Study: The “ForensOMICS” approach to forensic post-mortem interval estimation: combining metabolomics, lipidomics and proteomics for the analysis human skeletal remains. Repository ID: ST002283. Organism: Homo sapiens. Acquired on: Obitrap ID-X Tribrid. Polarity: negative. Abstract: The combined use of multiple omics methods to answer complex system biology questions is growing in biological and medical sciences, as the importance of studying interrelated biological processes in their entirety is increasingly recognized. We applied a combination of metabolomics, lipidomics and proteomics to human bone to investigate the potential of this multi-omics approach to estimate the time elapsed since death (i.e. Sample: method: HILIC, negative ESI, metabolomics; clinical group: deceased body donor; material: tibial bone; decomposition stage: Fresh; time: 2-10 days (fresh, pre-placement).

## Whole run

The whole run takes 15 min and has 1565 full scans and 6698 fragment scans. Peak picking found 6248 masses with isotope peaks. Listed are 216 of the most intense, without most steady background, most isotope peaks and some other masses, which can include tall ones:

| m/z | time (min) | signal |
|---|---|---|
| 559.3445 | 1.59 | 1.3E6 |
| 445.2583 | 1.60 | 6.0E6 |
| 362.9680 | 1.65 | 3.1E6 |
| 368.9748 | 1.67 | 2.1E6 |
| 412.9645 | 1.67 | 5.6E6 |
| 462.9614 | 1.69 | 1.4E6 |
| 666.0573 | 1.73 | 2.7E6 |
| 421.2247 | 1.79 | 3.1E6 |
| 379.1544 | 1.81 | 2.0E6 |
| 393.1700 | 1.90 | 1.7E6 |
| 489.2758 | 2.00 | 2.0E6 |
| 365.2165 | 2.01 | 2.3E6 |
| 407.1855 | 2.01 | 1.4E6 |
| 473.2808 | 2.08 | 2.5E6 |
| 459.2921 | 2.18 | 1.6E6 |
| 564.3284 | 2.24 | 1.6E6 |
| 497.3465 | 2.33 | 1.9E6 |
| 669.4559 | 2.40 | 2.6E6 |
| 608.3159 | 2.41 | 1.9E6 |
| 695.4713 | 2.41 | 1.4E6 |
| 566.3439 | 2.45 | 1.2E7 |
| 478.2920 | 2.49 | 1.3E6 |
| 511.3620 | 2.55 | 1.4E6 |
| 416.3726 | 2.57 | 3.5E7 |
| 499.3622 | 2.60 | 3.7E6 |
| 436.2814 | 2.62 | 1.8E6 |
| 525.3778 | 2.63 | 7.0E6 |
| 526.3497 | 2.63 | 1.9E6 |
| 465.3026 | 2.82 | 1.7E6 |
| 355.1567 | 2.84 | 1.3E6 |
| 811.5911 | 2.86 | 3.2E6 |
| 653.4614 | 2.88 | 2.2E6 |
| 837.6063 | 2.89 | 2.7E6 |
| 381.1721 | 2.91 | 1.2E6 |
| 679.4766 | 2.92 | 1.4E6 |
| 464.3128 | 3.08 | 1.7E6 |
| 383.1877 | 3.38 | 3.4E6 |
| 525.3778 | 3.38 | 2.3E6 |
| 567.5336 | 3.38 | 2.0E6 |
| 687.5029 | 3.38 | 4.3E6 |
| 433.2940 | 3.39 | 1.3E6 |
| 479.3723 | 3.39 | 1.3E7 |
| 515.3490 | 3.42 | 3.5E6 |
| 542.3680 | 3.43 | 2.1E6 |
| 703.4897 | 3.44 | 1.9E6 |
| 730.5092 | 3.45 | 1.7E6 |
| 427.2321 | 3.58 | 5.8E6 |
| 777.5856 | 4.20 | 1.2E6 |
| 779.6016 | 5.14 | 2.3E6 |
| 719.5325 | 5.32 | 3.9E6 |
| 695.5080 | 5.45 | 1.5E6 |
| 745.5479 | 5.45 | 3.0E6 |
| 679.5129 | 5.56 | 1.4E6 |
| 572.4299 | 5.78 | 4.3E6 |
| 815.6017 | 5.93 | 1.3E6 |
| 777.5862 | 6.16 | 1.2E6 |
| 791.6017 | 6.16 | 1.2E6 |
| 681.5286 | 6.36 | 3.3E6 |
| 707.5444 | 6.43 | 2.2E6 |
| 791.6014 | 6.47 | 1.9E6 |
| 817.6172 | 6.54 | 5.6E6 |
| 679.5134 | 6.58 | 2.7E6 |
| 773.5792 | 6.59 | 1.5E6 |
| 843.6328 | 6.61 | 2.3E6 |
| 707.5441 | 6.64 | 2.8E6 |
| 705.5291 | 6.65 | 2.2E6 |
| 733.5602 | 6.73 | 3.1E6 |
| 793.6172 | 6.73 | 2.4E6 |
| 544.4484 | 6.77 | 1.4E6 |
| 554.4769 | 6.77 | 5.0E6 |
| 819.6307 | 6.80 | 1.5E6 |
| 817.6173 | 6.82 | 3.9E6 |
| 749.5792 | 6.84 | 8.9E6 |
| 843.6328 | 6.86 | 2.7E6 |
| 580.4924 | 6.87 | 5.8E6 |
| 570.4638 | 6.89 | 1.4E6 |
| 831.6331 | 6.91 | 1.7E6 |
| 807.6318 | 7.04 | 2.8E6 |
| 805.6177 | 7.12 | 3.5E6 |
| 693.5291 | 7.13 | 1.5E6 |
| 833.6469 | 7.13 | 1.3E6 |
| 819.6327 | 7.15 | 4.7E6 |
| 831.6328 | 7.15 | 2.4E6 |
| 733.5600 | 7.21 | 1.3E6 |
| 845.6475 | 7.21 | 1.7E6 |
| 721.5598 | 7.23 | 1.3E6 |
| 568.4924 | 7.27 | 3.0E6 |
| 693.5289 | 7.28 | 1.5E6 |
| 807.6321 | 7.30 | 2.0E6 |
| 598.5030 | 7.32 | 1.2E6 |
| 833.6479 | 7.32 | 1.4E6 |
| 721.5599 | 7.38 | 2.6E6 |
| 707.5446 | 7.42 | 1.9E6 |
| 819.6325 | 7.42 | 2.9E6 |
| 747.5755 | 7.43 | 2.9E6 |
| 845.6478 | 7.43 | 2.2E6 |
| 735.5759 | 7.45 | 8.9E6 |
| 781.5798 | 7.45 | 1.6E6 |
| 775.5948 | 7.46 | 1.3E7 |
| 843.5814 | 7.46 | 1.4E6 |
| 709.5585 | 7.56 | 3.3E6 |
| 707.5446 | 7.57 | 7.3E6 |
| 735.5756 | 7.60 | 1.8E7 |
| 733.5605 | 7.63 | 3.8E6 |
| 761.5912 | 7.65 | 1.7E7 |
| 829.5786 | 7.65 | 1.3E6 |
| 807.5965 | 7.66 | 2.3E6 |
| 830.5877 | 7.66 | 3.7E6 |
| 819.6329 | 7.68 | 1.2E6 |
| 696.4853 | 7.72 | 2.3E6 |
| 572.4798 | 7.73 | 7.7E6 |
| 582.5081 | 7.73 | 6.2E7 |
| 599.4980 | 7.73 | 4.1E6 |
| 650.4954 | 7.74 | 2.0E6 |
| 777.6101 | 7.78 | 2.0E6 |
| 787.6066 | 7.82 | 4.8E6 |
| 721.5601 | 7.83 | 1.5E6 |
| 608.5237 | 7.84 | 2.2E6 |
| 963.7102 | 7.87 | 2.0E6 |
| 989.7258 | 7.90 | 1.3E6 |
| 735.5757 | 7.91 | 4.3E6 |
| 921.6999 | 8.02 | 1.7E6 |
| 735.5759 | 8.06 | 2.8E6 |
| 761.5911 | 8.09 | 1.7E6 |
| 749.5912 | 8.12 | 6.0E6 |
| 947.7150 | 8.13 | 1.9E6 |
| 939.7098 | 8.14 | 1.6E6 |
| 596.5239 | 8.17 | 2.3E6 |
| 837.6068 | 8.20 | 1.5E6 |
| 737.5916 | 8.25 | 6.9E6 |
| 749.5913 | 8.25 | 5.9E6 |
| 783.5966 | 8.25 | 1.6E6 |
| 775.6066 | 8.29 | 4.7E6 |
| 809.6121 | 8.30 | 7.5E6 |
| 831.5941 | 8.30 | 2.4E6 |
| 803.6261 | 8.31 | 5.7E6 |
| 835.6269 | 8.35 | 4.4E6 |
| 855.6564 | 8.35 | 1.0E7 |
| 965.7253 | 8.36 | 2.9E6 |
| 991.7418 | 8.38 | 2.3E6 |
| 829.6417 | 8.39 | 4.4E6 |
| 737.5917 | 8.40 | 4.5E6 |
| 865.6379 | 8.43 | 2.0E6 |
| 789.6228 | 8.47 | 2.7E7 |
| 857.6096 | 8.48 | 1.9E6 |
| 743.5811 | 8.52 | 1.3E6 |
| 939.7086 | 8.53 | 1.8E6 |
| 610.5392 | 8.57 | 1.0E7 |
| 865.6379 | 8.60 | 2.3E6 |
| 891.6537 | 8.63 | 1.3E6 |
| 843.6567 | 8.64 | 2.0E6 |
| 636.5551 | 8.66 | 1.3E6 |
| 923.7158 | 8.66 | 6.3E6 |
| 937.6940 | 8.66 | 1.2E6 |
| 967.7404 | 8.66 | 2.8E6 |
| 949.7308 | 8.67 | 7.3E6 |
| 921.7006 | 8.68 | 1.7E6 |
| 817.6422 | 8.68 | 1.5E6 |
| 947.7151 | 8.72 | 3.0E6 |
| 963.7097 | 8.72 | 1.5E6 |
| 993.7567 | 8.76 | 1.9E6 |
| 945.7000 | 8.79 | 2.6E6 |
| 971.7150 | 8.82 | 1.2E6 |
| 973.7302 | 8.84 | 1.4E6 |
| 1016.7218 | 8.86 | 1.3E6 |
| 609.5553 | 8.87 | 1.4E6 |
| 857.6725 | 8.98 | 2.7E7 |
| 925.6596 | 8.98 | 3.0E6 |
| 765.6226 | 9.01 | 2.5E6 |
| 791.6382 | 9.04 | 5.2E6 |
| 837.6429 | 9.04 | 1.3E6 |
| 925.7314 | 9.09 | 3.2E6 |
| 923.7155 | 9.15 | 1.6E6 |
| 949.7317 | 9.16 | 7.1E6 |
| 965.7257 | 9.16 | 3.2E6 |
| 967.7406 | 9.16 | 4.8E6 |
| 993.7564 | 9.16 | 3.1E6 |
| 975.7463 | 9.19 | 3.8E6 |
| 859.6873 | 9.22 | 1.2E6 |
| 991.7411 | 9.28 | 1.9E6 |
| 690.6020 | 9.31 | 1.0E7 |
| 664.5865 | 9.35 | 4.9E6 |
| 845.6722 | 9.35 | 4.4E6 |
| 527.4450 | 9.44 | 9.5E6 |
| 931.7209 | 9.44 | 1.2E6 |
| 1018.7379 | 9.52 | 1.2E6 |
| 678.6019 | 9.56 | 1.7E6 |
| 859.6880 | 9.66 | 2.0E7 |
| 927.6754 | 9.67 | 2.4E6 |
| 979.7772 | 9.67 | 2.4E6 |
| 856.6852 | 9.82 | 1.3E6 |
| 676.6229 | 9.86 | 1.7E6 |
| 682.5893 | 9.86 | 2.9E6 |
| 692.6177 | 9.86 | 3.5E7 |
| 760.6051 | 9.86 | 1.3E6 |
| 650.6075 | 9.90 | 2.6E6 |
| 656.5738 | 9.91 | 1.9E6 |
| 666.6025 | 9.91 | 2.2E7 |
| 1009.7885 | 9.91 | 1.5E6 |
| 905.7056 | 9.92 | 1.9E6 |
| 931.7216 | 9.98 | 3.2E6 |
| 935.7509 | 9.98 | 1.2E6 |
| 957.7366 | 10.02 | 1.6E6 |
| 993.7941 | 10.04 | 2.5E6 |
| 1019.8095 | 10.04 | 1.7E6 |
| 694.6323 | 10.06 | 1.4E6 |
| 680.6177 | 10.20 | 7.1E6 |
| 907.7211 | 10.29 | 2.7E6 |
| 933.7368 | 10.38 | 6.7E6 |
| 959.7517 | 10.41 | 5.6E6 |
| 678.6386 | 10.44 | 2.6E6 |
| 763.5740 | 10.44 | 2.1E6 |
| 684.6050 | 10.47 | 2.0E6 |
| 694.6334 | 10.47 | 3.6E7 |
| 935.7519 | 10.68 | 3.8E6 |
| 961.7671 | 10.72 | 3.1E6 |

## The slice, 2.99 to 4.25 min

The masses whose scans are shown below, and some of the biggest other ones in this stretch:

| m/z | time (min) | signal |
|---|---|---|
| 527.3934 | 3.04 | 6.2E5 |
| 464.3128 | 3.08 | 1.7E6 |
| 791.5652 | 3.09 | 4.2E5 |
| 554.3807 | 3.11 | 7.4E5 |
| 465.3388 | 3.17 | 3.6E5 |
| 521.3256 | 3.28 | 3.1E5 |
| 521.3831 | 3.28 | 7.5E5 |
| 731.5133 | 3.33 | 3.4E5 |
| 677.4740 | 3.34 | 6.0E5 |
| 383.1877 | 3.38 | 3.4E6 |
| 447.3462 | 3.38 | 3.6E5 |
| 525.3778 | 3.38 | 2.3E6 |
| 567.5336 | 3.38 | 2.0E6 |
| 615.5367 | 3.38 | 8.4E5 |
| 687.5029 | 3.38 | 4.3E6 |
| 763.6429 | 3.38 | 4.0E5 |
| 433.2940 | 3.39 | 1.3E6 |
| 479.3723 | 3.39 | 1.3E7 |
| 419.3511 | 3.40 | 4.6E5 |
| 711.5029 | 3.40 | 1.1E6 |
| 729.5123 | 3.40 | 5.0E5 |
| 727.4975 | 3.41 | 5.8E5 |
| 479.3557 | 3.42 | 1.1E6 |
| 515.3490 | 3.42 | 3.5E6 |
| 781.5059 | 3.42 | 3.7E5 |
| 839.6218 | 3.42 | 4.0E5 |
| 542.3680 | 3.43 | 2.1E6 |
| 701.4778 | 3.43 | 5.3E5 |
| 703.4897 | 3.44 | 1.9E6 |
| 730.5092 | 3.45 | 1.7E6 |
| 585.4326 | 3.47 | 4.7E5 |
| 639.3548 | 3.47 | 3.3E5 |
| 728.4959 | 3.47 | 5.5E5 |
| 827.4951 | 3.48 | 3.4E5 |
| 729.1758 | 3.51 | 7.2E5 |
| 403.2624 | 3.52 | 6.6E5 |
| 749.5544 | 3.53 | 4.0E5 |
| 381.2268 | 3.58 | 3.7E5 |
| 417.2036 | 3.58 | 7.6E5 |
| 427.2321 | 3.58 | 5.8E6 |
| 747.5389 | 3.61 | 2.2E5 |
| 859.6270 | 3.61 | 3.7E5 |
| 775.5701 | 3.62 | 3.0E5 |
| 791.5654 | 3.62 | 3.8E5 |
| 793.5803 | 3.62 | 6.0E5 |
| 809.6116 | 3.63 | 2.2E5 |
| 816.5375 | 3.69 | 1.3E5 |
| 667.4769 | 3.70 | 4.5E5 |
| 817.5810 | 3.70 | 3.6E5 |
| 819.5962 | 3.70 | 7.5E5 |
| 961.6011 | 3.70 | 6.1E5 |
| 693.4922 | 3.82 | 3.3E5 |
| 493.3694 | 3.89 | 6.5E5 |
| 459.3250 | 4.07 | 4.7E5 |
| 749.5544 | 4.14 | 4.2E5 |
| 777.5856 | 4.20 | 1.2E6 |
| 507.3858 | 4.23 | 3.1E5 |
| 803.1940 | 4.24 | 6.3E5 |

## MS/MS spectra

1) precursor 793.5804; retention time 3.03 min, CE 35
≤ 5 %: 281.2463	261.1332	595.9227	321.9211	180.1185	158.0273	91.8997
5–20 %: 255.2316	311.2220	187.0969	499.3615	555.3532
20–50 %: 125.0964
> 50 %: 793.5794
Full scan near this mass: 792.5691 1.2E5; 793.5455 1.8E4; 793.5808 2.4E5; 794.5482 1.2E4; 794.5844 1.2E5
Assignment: Ion formula probably C46H81O10-.
Peak assignments: m/z 125.0964 C8H13O-; m/z 187.0969 C9H15O4-; m/z 255.2316 C16H31O2-; m/z 261.1332 C12H21O6-; m/z 281.2463 C18H33O2-; m/z 311.2220 C18H31O4-; m/z 499.3615 C28H51O7-; m/z 793.5794 precursor

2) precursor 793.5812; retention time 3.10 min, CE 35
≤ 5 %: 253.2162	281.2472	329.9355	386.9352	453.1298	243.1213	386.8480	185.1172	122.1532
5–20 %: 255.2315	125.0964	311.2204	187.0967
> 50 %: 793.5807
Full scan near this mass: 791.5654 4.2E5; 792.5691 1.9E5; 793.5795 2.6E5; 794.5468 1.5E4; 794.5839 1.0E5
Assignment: C46H81O10-; most likely C46H82O10 as [M-H]-. No structure assigned. Likely class: Glycerolipids. A better scan would help confirm this.
Peak assignments: m/z 125.0964 C8H13O-; m/z 185.1172 C10H17O3-; m/z 187.0967 C9H15O4-; m/z 253.2162 C16H29O2-; m/z 255.2315 C16H31O2-; m/z 281.2472 C18H33O2-; m/z 311.2204 C18H31O4-; m/z 793.5807 precursor

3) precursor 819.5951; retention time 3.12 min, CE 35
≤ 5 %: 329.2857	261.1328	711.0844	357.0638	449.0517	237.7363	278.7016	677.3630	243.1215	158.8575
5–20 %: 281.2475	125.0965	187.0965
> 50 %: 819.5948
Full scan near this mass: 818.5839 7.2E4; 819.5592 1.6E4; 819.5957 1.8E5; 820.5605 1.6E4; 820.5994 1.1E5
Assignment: Ion formula C48H83O10-; adduct and structure open. A better scan would help confirm this.

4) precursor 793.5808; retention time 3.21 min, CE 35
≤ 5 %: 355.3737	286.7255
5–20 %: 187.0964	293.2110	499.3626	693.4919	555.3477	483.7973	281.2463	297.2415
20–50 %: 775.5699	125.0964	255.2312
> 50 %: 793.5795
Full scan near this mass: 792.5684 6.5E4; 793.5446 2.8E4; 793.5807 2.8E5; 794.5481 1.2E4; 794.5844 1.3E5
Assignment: Ion formula C46H81O10-; adduct and structure open. Likely class: Glycerolipids.
Peak assignments: m/z 125.0964 C8H13O-; m/z 187.0964 C9H15O4-; m/z 255.2312 C16H31O2-; m/z 281.2463 C18H33O2-; m/z 293.2110 C18H29O3-; m/z 297.2415 C18H33O3-; m/z 499.3626 C28H51O7-; m/z 693.4919 C40H69O9- loss of C6H12O; m/z 775.5699 C46H79O9- loss of H2O; m/z 793.5795 precursor

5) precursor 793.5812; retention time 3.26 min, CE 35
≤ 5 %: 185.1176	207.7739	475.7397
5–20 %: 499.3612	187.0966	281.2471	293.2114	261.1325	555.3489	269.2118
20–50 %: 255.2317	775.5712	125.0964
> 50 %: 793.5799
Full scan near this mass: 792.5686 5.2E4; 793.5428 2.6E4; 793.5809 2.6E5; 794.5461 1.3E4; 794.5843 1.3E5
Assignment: Ion formula C46H81O10-; adduct and structure open. Likely class: Glycerolipids.
Peak assignments: m/z 125.0964 C8H13O-; m/z 185.1176 C10H17O3-; m/z 187.0966 C9H15O4-; m/z 255.2317 C16H31O2-; m/z 261.1325 C12H21O6-; m/z 281.2471 C18H33O2-; m/z 293.2114 C18H29O3-; m/z 499.3612 C28H51O7-; m/z 775.5712 C46H79O9- loss of H2O; m/z 793.5799 precursor

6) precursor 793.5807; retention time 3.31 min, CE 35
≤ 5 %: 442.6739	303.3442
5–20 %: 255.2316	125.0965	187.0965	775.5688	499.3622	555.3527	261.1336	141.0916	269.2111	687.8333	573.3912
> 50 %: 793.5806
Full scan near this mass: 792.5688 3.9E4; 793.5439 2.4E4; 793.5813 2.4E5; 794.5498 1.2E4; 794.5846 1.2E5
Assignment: C46H81O10-; most likely C46H82O10 as [M-H]-. No structure assigned. Likely class: Glycerolipids. A better scan would help confirm this.
Peak assignments: m/z 125.0965 C8H13O-; m/z 141.0916 C8H13O2-; m/z 187.0965 C9H15O4-; m/z 255.2316 C16H31O2-; m/z 261.1336 C12H21O6-; m/z 269.2111 C16H29O3-; m/z 499.3622 C28H51O7-; m/z 775.5688 C46H79O9- loss of H2O; m/z 793.5806 precursor

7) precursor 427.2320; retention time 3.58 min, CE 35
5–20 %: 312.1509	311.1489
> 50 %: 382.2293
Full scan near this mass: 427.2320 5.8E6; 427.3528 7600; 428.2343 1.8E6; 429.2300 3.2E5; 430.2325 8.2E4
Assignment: Ion formula probably C22H35O8-. A better scan would help confirm this. Some main peaks are unassigned, so the spectrum may be mixed.

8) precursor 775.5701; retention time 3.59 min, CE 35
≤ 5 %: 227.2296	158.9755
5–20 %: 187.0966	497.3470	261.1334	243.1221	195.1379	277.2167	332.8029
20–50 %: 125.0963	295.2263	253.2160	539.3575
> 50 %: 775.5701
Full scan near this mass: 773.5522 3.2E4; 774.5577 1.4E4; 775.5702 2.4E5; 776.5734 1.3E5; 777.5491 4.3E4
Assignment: Ion formula probably C46H79O9-.
Peak assignments: m/z 125.0963 C8H13O-; m/z 187.0966 C9H15O4-; m/z 195.1379 C12H19O2-; m/z 243.1221 C12H19O5-; m/z 253.2160 C16H29O2-; m/z 261.1334 C12H21O6-; m/z 277.2167 C18H29O2-; m/z 295.2263 C18H31O3-; m/z 497.3470 C28H49O7-; m/z 539.3575 C30H51O8-; m/z 775.5701 precursor

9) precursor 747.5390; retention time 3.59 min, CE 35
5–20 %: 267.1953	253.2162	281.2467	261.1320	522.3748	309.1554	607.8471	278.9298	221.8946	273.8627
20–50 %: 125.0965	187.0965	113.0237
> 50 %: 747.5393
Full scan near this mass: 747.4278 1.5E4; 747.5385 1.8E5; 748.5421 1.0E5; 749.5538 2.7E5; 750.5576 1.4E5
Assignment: Unassigned.

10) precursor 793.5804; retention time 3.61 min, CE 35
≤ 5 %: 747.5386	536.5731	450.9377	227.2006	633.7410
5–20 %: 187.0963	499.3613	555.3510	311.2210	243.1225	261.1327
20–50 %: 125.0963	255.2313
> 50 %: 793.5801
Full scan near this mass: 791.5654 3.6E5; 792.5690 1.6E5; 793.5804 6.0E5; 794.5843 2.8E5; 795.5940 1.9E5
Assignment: Ion formula probably C46H81O10-.
Peak assignments: m/z 125.0963 C8H13O-; m/z 187.0963 C9H15O4-; m/z 227.2006 C14H27O2-; m/z 243.1225 C12H19O5-; m/z 255.2313 C16H31O2-; m/z 261.1327 C12H21O6-; m/z 311.2210 C18H31O4-; m/z 499.3613 C28H51O7-; m/z 555.3510 C30H51O9-; m/z 747.5386 C44H75O9- loss of C2H6O; m/z 793.5801 precursor

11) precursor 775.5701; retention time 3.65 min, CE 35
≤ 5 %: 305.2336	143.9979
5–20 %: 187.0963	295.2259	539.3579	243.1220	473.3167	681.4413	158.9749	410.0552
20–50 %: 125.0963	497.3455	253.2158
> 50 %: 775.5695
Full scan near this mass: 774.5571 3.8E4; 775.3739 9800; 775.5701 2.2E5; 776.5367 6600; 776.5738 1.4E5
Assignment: Ion formula probably C46H79O9-.
Peak assignments: m/z 125.0963 C8H13O-; m/z 187.0963 C9H15O4-; m/z 243.1220 C12H19O5-; m/z 253.2158 C16H29O2-; m/z 295.2259 C18H31O3-; m/z 497.3455 C28H49O7-; m/z 775.5695 precursor

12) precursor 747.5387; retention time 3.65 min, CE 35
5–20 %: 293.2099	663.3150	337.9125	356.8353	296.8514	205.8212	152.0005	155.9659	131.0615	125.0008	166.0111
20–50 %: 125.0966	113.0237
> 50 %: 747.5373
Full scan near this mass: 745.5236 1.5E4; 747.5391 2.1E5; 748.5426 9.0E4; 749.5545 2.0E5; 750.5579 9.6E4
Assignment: Appears at about the same time as scan 10, whose fragments include this mass, so it may be a piece broken off in the ion source. From this scan alone: Unknown.

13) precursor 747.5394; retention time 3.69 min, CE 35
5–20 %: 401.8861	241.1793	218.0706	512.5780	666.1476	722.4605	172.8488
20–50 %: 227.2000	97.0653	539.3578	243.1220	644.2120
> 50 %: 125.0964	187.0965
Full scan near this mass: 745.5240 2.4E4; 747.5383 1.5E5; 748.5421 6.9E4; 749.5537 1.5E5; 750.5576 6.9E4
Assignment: Elutes with scan 10, which has this ion among its fragments, so it may be a piece broken off in the ion source. From this scan alone: Unassigned.

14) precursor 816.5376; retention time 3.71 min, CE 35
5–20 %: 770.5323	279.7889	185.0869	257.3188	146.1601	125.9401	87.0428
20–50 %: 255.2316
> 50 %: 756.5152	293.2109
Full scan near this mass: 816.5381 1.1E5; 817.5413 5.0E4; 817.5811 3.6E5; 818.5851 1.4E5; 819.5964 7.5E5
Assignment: Ion formula C43H79NO11P-; adduct and structure open. Likely class: Glycerophospholipids.
Peak assignments: m/z 255.2316 C16H31O2-; m/z 293.2109 C18H29O3-; m/z 756.5152 C41H75NO9P- loss of C2H4O2; m/z 770.5323 C42H77NO9P- loss of CH2O2

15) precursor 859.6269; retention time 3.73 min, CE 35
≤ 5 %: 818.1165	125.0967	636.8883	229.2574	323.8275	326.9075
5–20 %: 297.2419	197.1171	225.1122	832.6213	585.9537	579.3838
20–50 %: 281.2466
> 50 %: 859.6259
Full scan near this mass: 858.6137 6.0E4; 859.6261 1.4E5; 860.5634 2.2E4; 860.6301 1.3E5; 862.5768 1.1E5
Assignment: Ion formula C51H87O10-; adduct and structure open. A better scan would help confirm this.

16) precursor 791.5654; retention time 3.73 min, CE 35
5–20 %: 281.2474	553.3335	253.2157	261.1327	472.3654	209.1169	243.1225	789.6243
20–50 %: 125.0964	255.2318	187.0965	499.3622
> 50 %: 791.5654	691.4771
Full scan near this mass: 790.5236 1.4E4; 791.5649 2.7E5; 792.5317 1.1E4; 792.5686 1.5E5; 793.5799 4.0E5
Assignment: Ion formula probably C46H79O10-.
Peak assignments: m/z 125.0964 C8H13O-; m/z 187.0965 C9H15O4-; m/z 209.1169 C12H17O3-; m/z 243.1225 C12H19O5-; m/z 253.2157 C16H29O2-; m/z 255.2318 C16H31O2-; m/z 261.1327 C12H21O6-; m/z 281.2474 C18H33O2-; m/z 499.3622 C28H51O7-; m/z 553.3335 C30H49O9-; m/z 691.4771 C40H67O9- loss of C6H12O; m/z 791.5654 precursor

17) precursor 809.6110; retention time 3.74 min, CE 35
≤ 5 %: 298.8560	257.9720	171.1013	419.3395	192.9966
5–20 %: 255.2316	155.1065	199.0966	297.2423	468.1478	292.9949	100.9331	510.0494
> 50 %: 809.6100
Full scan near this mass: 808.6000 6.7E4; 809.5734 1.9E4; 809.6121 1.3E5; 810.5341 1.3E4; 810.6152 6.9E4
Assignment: Ion formula probably C47H85O10-. A better scan would help confirm this.
Peak assignments: m/z 155.1065 C9H15O2-; m/z 171.1013 C9H15O3-; m/z 199.0966 C10H15O4-; m/z 255.2316 C16H31O2-; m/z 297.2423 C18H33O3-; m/z 809.6100 precursor

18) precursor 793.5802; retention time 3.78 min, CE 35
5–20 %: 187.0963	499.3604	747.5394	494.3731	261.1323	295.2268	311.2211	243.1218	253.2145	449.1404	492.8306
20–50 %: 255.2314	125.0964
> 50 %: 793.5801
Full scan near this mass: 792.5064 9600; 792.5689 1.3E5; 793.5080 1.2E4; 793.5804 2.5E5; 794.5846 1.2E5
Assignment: Ion formula probably C46H81O10-.
Peak assignments: m/z 125.0964 C8H13O-; m/z 187.0963 C9H15O4-; m/z 243.1218 C12H19O5-; m/z 255.2314 C16H31O2-; m/z 261.1323 C12H21O6-; m/z 295.2268 C18H31O3-; m/z 311.2211 C18H31O4-; m/z 499.3604 C28H51O7-; m/z 747.5394 C44H75O9- loss of C2H6O; m/z 793.5801 precursor

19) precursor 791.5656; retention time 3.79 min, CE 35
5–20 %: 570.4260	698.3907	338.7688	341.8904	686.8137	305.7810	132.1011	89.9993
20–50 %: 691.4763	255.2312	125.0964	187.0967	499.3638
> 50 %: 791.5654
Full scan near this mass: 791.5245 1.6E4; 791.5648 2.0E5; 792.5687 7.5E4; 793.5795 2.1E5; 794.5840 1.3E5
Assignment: Ion formula probably C46H79O10-.
Peak assignments: m/z 125.0964 C8H13O-; m/z 187.0967 C9H15O4-; m/z 255.2312 C16H31O2-; m/z 570.4260 C36H58O5-•; m/z 691.4763 C40H67O9- loss of C6H12O; m/z 791.5654 precursor

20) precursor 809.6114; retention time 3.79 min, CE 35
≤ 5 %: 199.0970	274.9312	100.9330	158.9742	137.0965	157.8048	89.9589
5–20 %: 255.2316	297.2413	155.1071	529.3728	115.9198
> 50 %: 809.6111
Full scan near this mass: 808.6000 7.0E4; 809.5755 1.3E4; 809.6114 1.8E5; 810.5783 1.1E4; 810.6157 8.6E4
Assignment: Ion formula probably C47H85O10-.
Peak assignments: m/z 137.0965 C9H13O-; m/z 155.1071 C9H15O2-; m/z 199.0970 C10H15O4-; m/z 255.2316 C16H31O2-; m/z 297.2413 C18H33O3-; m/z 529.3728 C29H53O8-; m/z 809.6111 precursor

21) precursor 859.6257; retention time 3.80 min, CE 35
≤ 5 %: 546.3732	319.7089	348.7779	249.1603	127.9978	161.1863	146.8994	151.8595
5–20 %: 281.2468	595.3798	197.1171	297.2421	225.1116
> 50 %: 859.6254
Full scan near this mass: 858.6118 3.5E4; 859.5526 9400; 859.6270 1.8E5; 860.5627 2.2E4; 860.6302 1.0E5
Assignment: Ion formula C51H87O10-; adduct and structure open. A better scan would help confirm this.

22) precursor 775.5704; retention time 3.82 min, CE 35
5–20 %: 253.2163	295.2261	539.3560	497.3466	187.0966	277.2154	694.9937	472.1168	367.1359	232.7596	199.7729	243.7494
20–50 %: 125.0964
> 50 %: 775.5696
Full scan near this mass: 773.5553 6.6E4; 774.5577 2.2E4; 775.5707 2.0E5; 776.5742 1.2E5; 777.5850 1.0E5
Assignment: Ion formula probably C46H79O9-.
Peak assignments: m/z 125.0964 C8H13O-; m/z 187.0966 C9H15O4-; m/z 253.2163 C16H29O2-; m/z 277.2154 C18H29O2-; m/z 295.2261 C18H31O3-; m/z 497.3466 C28H49O7-; m/z 539.3560 C30H51O8-; m/z 775.5696 precursor

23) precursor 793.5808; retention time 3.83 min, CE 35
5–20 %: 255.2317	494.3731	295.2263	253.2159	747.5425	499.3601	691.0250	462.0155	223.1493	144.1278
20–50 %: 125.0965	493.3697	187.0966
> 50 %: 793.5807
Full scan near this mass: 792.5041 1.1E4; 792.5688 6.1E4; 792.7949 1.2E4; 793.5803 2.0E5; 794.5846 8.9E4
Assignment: Ion formula probably C46H81O10-.
Peak assignments: m/z 125.0965 C8H13O-; m/z 187.0966 C9H15O4-; m/z 253.2159 C16H29O2-; m/z 255.2317 C16H31O2-; m/z 295.2263 C18H31O3-; m/z 499.3601 C28H51O7-; m/z 793.5807 precursor

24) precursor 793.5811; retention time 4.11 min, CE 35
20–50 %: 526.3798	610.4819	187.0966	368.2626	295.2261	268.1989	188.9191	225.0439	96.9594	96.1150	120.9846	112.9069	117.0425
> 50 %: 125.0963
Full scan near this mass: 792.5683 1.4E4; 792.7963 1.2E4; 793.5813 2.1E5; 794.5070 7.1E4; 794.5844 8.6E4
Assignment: Ion formula C46H81O10-; adduct and structure open. A better scan would help confirm this. Some main peaks are unassigned, so the spectrum may be mixed.

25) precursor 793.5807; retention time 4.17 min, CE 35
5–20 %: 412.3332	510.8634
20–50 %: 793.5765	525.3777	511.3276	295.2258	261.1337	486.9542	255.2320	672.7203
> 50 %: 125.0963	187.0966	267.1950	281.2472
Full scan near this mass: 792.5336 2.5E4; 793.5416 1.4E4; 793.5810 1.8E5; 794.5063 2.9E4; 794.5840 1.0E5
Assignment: C46H81O10-; most likely C46H82O10 as [M-H]-. No structure assigned. Likely class: Glycerolipids. A better scan would help confirm this.
Peak assignments: m/z 125.0963 C8H13O-; m/z 187.0966 C9H15O4-; m/z 255.2320 C16H31O2-; m/z 261.1337 C12H21O6-; m/z 267.1950 C16H27O3-; m/z 281.2472 C18H33O2-; m/z 295.2258 C18H31O3-; m/z 412.3332 C28H44O2-•; m/z 525.3777 C30H53O7-; m/z 793.5765 precursor

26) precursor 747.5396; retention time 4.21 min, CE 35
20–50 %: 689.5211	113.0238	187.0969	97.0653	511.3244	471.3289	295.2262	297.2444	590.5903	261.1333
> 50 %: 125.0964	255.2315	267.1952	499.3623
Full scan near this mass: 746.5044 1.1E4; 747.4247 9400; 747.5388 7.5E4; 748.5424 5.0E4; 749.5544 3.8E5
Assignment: This mass peaks at the same time as that of scan 10, whose fragments include this mass, so it may be a piece broken off in the ion source. Without that clue: No confident match or formula.

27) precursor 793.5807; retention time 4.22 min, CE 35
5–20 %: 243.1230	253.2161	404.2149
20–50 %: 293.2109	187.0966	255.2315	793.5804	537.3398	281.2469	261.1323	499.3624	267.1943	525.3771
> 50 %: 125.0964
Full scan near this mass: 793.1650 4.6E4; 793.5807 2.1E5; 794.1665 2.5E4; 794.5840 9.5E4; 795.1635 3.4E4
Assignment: Ion formula C46H81O10-; adduct and structure open. Likely class: Glycerolipids.
Peak assignments: m/z 125.0964 C8H13O-; m/z 187.0966 C9H15O4-; m/z 243.1230 C12H19O5-; m/z 253.2161 C16H29O2-; m/z 255.2315 C16H31O2-; m/z 261.1323 C12H21O6-; m/z 267.1943 C16H27O3-; m/z 281.2469 C18H33O2-; m/z 293.2109 C18H29O3-; m/z 499.3624 C28H51O7-; m/z 525.3771 C30H53O7-; m/z 537.3398 C30H49O8-; m/z 793.5804 precursor

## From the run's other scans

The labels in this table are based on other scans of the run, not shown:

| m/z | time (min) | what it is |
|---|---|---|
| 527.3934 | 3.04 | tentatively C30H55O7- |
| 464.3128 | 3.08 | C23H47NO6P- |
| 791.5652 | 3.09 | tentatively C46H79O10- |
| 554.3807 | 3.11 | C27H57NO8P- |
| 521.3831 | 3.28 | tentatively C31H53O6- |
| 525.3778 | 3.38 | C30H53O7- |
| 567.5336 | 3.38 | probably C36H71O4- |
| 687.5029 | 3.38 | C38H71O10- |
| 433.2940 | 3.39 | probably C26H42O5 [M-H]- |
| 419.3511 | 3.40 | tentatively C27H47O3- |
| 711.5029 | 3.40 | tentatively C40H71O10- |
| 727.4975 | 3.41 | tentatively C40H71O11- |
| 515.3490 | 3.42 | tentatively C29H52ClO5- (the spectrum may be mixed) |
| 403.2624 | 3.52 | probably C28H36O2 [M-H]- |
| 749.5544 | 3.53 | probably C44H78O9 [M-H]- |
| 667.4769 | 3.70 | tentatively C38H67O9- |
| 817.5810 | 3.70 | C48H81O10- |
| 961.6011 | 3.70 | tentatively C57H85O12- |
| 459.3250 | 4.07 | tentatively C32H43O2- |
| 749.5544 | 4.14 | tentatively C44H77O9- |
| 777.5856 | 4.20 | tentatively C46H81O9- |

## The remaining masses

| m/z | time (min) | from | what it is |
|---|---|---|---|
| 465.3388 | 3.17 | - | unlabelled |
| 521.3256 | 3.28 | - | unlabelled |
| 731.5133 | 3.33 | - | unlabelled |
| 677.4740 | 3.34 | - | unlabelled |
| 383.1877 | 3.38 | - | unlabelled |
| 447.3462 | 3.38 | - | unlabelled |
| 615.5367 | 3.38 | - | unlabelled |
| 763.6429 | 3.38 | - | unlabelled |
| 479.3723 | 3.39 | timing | probably [M-H]- of the molecule that gives 515.3490 (tentatively C29H52O5) |
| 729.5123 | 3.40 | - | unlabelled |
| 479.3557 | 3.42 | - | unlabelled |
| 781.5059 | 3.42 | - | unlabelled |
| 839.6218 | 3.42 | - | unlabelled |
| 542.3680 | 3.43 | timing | probably [M+NO3]- of the molecule that gives 515.3490 (tentatively C29H52O5) |
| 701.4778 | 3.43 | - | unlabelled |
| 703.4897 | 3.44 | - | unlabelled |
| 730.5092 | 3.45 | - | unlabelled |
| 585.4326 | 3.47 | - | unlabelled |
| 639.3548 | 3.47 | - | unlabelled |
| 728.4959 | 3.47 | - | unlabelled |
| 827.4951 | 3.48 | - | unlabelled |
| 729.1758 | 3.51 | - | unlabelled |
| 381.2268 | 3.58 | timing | probably [M-H]- of the molecule that gives 427.2321 (tentatively C21H34O6) |
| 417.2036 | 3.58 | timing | probably [M+Cl]- of the molecule that gives 427.2321 (tentatively C21H34O6) |
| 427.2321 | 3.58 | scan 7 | tentatively C22H35O8- (the spectrum may be mixed), which with 381.2268 and 417.2036 fits [M+HCOO]- of C21H34O6 |
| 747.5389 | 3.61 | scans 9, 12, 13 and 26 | unlabelled |
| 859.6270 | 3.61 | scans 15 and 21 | probably C51H87O10- |
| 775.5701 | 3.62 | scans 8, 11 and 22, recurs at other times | tentatively C46H79O9- (perhaps background, or a peak's tail) |
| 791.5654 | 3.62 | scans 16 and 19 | tentatively C46H79O10- |
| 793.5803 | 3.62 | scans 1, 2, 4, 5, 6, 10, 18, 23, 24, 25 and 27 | probably C46H82O10 [M-H]- |
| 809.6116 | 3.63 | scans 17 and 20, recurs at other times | tentatively C47H85O10- (perhaps background, or a peak's tail) |
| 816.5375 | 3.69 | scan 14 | C43H79NO11P- |
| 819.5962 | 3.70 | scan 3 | probably C48H83O10- |
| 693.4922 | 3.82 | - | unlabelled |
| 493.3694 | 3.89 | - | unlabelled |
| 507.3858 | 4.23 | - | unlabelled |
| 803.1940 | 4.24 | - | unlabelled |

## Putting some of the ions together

- At 3.42 min, 3 masses probably come from one molecule, C29H52O5: 515.3490 [M+Cl]-, 479.3723 [M-H]- and 542.3680 [M+NO3]-.
- At 3.58 min, 3 masses probably come from one molecule, C21H34O6: 427.2321 [M+HCOO]-, 381.2268 [M-H]- and 417.2036 [M+Cl]-.